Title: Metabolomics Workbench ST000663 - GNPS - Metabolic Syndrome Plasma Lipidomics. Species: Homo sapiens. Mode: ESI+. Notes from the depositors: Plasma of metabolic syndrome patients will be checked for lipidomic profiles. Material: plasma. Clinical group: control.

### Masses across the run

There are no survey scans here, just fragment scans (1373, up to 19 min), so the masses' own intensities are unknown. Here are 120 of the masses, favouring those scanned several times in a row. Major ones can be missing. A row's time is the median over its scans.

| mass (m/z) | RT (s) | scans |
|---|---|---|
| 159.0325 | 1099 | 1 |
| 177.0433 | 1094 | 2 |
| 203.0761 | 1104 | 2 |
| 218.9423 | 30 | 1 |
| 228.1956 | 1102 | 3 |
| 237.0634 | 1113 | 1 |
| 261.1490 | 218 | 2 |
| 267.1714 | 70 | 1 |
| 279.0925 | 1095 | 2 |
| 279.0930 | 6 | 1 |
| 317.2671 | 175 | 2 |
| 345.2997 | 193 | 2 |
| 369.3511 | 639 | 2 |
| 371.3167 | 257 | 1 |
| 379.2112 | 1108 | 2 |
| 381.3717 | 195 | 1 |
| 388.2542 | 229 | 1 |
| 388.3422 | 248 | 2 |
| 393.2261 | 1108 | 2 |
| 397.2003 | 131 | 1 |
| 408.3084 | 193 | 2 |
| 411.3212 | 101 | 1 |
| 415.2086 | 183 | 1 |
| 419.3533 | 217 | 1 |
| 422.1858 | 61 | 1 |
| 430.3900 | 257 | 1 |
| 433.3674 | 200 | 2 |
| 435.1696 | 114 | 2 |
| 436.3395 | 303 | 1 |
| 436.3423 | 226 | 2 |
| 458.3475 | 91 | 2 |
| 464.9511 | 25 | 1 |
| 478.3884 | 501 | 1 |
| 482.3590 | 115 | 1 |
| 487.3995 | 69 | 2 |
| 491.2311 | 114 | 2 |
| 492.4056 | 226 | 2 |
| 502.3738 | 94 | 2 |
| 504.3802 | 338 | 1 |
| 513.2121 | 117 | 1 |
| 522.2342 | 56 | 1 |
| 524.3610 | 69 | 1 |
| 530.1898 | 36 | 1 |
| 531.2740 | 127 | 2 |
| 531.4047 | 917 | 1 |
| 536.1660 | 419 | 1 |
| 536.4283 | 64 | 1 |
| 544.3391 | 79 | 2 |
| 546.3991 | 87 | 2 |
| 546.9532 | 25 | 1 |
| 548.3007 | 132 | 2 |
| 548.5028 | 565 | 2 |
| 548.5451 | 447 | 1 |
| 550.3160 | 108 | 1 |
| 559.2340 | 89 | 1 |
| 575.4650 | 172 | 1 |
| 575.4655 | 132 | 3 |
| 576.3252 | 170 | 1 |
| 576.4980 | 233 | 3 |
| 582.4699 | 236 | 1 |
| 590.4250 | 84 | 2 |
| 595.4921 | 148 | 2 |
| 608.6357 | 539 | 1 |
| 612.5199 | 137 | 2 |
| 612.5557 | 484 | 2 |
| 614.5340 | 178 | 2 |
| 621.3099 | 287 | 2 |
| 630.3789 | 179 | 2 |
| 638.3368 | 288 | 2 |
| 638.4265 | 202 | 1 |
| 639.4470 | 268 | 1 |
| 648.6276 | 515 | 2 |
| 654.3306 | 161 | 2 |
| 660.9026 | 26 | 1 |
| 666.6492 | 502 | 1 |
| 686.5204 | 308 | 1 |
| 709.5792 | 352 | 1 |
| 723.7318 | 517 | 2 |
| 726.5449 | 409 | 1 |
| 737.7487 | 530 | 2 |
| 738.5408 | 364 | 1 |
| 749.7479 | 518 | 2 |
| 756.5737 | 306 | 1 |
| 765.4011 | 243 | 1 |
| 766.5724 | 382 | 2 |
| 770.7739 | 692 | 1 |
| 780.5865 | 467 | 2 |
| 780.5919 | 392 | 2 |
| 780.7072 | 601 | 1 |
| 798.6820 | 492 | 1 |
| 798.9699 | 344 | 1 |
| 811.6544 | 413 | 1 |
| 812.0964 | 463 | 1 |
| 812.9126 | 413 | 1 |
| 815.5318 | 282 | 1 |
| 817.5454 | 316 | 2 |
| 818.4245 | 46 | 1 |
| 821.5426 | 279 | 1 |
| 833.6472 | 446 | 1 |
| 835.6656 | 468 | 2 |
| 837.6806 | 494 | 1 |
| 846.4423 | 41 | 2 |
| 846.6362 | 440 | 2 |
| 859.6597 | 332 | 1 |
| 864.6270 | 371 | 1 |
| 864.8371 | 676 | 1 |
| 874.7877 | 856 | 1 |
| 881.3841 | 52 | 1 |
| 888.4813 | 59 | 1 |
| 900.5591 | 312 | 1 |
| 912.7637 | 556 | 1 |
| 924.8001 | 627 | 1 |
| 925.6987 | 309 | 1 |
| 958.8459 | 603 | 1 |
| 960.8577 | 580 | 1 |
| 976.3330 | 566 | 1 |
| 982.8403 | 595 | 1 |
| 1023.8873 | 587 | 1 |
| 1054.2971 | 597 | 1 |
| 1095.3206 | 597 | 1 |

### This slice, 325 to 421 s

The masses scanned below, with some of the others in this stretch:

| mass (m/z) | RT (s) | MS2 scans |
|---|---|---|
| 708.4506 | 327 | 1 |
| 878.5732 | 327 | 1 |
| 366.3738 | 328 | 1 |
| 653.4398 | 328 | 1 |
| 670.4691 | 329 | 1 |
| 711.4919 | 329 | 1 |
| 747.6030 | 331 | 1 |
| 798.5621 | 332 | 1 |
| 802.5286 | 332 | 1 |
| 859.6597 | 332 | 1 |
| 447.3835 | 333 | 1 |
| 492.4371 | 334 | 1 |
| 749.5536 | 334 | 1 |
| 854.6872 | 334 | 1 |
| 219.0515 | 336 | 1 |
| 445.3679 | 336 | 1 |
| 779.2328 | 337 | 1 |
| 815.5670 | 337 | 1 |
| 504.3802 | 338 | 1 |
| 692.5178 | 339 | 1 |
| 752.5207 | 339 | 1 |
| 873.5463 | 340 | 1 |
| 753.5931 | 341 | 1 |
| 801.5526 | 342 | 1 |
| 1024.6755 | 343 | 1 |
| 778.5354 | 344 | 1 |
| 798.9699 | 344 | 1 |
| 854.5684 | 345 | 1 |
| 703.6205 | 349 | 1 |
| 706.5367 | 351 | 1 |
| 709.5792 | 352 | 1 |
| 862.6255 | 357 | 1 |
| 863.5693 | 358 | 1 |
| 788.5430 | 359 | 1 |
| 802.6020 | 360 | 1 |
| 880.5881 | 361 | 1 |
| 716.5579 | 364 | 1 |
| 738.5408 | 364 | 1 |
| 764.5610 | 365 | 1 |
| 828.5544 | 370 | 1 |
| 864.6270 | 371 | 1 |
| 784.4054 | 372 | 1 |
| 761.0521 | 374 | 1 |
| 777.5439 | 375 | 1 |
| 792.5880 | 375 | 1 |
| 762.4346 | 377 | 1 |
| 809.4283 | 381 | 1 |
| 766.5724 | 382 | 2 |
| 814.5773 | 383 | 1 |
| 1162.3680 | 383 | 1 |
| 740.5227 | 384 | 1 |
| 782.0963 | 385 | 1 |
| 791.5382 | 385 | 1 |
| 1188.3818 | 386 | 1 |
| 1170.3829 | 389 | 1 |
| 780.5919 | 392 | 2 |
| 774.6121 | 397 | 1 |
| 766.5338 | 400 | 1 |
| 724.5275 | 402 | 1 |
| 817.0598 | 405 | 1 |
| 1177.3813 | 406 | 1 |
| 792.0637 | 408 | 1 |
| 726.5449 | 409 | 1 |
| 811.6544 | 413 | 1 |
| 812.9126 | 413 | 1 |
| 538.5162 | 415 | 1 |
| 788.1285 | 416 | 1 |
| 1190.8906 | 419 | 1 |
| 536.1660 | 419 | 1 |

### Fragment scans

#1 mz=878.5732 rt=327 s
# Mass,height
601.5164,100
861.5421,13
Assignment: Likely formula C45H81O13P ([M+NH4]+, ion C45H85NO13P+). Class: Glycerophospholipids.
Fragment ions: 601.5164 = C39H69O4+

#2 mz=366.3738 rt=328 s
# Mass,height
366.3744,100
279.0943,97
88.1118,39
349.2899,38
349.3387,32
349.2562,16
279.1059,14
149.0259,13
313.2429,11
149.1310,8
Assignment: Ion formula probably C24H48NO+.

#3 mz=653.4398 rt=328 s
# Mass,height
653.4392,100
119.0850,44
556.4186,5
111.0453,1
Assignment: Ion formula probably C40H61O7+. This ion alone may not settle the call.
Fragment ions: 653.4392 = C40H61O7+ precursor; 119.0850 = C9H11+

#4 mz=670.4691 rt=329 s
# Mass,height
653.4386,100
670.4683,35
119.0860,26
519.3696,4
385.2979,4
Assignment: Likely formula C40H60O7 ([M+NH4]+, ion C40H64NO7+).
Fragment ions: 670.4683 = C40H64NO7+ precursor; 653.4386 = C40H61O7+ loss of NH3; 119.0860 = C9H11+

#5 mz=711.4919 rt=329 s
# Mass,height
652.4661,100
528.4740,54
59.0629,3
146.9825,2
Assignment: Ion formula probably C42H67N2O7+. This ion alone may not settle the call.

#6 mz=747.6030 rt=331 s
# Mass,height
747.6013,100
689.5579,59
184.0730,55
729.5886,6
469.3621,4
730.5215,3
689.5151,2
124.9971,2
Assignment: Tentatively the lipid SM 36:1;O3 (C41H83N2O7P, [M+H]+). A better scan would help confirm this.
Fragment ions: 747.6013 = C41H84N2O7P+ precursor; 729.5886 = C41H82N2O6P+ loss of H2O; 689.5579 = C38H78N2O6P+ loss of C3H6O; 184.0730 = C5H15NO4P+

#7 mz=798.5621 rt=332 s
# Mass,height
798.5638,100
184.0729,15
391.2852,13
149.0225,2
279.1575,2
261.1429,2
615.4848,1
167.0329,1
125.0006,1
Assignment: Likely the lipid PC 36:4;O (C44H80NO9P, [M+H]+).
Fragment ions: 798.5638 = C44H81NO9P+ precursor; 391.2852 = C24H39O4+; 184.0729 = C5H15NO4P+; 149.0225 = C8H5O3+; 125.0006 = C2H6O4P+

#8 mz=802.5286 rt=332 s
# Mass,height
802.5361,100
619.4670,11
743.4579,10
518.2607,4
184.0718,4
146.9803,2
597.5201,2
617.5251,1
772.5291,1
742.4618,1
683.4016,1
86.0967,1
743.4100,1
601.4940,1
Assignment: Likely the lipid PC 36:5 (C44H78NO8P, [M+Na]+).
Fragment ions: 802.5361 = C44H78NNaO8P+ precursor; 772.5291 = C43H76NNaO7P+ loss of CH2O; 86.0967 = C5H12N+

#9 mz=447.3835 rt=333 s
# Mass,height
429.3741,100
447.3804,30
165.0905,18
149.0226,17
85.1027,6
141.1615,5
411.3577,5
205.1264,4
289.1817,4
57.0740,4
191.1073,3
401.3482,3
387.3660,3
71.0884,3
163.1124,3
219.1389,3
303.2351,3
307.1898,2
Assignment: Ion formula probably C29H51O3+. This ion alone may not settle the call.
Fragment ions: 447.3804 = C29H51O3+ precursor; 429.3741 = C29H49O2+ loss of H2O; 165.0905 = C10H13O2+

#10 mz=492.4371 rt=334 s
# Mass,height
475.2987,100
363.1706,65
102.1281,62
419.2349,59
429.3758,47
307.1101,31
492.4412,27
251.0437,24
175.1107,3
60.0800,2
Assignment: Ion formula probably C31H58NO3+. A better scan would help confirm this. Some main peaks are unassigned, so the spectrum may be mixed.

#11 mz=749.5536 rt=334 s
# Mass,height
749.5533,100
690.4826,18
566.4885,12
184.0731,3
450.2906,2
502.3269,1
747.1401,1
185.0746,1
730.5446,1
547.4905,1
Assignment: Likely formula C41H79N2O6P ([M+Na]+, ion C41H79N2NaO6P+). Class: Sphingolipids.
Fragment ions: 749.5533 = C41H79N2NaO6P+ precursor; 690.4826 = C38H70NNaO6P+ loss of C3H9N

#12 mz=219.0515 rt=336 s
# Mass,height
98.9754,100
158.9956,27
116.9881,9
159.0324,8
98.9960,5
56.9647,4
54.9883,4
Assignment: Likely metal adduct ion.

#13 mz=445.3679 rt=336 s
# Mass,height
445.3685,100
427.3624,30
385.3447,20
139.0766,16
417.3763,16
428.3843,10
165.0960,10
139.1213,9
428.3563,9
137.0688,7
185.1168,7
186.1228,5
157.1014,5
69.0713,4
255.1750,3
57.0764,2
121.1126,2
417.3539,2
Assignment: Ion formula probably C29H49O3+.

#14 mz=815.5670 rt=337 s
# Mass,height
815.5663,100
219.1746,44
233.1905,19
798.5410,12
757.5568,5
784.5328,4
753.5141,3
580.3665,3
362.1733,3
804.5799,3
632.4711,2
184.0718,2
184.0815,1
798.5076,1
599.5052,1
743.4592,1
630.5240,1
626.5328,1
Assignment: Ion formula probably C49H75N4O6+.
Fragment ions: 815.5663 = C49H75N4O6+ precursor; 798.5410 = C49H72N3O6+ loss of NH3; 757.5568 = C48H73N2O5+ loss of CH2N2O; 580.3665 = C35H50NO6+; 233.1905 = C16H25O+; 219.1746 = C15H23O+; 184.0718 = C7H10N3O3+

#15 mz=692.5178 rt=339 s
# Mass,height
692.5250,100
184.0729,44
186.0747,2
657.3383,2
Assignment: Likely the lipid PC 29:0 (C37H74NO8P, [M+H]+).
Fragment ions: 692.5250 = C37H75NO8P+ precursor; 184.0729 = C5H15NO4P+

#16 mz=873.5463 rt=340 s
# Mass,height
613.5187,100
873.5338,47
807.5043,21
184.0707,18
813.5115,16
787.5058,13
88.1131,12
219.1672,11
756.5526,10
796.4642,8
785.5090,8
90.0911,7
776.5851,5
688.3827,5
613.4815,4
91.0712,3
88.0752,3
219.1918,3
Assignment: Lipid PI 37:4 (C46H81O13P, [M+H]+); chains and positions are not fixed. A better scan would help confirm this.
Fragment ions: 807.5043 = C41H76O13P+ loss of C5H6; 613.5187 = C40H69O4+

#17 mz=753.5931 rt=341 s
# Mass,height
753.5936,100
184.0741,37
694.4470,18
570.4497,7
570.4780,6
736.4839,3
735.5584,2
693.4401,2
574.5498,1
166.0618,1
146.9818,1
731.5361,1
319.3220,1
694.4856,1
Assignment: Likely formula C43H81N2O6P ([M+H]+, ion C43H82N2O6P+).
Fragment ions: 753.5936 = C43H82N2O6P+ precursor; 184.0741 = C5H15NO4P+

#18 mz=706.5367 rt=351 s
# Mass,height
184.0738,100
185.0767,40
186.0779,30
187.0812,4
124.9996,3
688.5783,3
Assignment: Lipid: PC 30:0 (C38H76NO8P, [M+H]+).
Fragment ions: 184.0738 = C5H15NO4P+

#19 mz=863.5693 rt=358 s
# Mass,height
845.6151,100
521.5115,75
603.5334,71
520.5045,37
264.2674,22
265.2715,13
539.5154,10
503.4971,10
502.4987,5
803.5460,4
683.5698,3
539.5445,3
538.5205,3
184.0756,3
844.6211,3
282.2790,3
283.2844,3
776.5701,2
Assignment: Ion formula probably C45H84O13P+.
Fragment ions: 803.5460 = C43H80O11P+ loss of C2H4O2; 603.5334 = C39H71O4+; 521.5115 = C38H65+; 520.5045 = C38H64+•

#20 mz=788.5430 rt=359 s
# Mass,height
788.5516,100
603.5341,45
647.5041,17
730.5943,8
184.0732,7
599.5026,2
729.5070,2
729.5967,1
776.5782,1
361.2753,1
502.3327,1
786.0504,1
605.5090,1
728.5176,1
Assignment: Lipid: PS 36:2 (C42H78NO10P, [M+H]+).
Fragment ions: 788.5516 = C42H79NO10P+ precursor; 729.5070 = C40H74O9P+ loss of C2H5NO; 647.5041 = C36H72O7P+; 603.5341 = C39H71O4+; 599.5026 = C39H67O4+

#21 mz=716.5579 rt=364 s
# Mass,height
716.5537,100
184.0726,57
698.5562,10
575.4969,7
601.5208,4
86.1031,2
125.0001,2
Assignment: Level 3: PC O-32:2 | C40H78NO7P | [M+H]+.
Fragment ions: 716.5537 = C40H79NO7P+ precursor; 601.5208 = C39H69O4+; 184.0726 = C5H15NO4P+

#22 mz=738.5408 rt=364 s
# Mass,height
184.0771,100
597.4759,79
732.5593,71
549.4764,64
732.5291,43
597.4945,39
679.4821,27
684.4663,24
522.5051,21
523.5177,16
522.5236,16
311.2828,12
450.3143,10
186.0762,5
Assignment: Appears at about the same time as scan 21, and the two masses fit one molecule, C40H78NO7P, as [M+H]+ there and [M+Na]+ here. That would make the ion C40H78NNaO7P+.
Fragment ions: 522.5236 = C34H68NO2+; 450.3143 = C24H46NNaO3P+; 186.0762 = C8H12NO4+; 184.0771 = C12H10NO+

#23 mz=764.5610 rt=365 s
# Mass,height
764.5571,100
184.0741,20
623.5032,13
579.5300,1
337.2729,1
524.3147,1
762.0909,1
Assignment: [M+H]+ of PC O-36:6, C44H78NO7P (rule-based lipid annotation).
Fragment ions: 764.5571 = C44H79NO7P+ precursor; 337.2729 = C21H37O3+; 184.0741 = C5H15NO4P+

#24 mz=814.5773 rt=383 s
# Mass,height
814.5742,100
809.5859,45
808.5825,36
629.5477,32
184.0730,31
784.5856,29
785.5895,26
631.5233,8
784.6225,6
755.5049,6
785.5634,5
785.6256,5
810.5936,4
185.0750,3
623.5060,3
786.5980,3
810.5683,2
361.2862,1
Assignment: Ion formula probably C46H82NNaO7P+. This ion alone may not settle the call.

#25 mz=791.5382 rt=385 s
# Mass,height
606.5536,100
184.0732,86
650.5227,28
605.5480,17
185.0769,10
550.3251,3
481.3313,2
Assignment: Ion formula probably C45H77NO8P+. What was isolated is the M+1 isotope of that ion.

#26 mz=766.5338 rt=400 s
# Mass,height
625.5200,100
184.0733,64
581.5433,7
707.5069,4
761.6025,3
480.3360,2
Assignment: The ion is C43H77NO8P+. Class: Glycerophospholipids.
Fragment ions: 625.5200 = C41H69O4+; 184.0733 = C5H15NO4P+

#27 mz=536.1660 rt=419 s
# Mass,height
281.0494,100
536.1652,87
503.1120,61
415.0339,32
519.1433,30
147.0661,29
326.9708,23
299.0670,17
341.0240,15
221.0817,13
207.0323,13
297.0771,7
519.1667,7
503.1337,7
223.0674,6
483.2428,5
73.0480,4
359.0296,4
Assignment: Likely siloxane background ion.

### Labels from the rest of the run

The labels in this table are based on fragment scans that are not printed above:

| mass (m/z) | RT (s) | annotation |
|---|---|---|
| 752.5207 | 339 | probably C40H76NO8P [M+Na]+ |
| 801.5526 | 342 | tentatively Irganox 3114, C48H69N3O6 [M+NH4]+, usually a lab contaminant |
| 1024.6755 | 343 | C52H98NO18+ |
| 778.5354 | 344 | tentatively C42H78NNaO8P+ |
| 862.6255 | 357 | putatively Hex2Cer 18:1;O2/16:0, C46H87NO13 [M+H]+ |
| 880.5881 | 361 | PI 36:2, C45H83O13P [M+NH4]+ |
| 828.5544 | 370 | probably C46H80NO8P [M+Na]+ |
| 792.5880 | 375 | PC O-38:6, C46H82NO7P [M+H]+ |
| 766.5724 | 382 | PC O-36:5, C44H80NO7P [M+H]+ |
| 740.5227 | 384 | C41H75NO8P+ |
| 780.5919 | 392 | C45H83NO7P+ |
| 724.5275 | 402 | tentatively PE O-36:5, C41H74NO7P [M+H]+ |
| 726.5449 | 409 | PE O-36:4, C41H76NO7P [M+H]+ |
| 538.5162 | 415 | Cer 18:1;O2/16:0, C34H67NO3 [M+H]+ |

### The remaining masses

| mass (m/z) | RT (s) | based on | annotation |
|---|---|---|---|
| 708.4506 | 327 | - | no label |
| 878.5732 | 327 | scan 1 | probably C45H81O13P [M+NH4]+ |
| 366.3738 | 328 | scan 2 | tentatively C24H48NO+ |
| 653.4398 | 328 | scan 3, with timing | probably [M+H]+ of the molecule that gives 670.4691 (C40H60O7) |
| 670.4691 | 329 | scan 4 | probably C40H60O7 [M+NH4]+ |
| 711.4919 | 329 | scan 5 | tentatively C42H67N2O7+ |
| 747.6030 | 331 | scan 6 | tentatively SM 36:1;O3, C41H83N2O7P [M+H]+ |
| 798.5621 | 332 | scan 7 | likely PC 36:4;O, C44H80NO9P [M+H]+ |
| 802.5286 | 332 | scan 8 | likely PC 36:5, C44H78NO8P [M+Na]+ |
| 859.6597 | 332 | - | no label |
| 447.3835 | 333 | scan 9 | tentatively C29H51O3+ |
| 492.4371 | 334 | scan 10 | tentatively C31H58NO3+ (the spectrum may be mixed) |
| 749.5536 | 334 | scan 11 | probably C41H79N2O6P [M+Na]+ |
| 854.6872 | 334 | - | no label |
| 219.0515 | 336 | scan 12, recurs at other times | probably a metal adduct ion (perhaps background, or a peak's tail) |
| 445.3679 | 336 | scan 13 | tentatively C29H49O3+ |
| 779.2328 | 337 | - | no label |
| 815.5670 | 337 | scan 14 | tentatively C49H75N4O6+ |
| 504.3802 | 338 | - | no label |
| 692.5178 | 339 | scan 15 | likely PC 29:0, C37H74NO8P [M+H]+ |
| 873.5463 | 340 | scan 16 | likely PI 37:4, C46H81O13P [M+H]+ |
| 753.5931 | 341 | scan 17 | probably C43H81N2O6P [M+H]+ |
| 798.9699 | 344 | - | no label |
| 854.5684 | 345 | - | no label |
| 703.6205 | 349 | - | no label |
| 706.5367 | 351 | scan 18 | PC 30:0, C38H76NO8P [M+H]+ |
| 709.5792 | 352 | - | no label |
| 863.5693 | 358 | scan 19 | tentatively C45H84O13P+ |
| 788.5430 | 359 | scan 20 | PS 36:2, C42H78NO10P [M+H]+ |
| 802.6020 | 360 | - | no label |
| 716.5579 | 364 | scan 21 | PC O-32:2, C40H78NO7P [M+H]+ |
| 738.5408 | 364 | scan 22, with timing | probably [M+Na]+ of the molecule that gives 716.5579 (PC O-32:2) |
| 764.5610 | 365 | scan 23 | PC O-36:6, C44H78NO7P [M+H]+ |
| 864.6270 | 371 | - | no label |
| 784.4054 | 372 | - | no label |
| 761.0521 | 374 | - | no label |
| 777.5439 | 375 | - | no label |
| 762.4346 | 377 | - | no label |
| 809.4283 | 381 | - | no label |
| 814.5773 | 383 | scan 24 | tentatively C46H82NNaO7P+ |
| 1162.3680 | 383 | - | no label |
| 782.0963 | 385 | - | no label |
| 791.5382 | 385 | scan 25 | perhaps an isotope peak of C45H77NO8P+ |
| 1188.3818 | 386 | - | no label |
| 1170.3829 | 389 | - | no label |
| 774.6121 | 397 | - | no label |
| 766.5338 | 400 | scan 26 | C43H77NO8P+ |
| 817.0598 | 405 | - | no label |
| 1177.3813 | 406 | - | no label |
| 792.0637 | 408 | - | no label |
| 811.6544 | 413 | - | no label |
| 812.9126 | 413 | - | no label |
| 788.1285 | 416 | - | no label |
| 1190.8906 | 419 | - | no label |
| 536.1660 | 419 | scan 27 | probably a siloxane background ion |

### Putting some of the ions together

- At 329 s, 2 masses probably come from one molecule, C40H60O7: 670.4691 [M+NH4]+ and 653.4398 [M+H]+.
- At 364 s, 2 masses probably come from one molecule, PC O-32:2 (C40H78NO7P): 716.5579 [M+H]+ and 738.5408 [M+Na]+.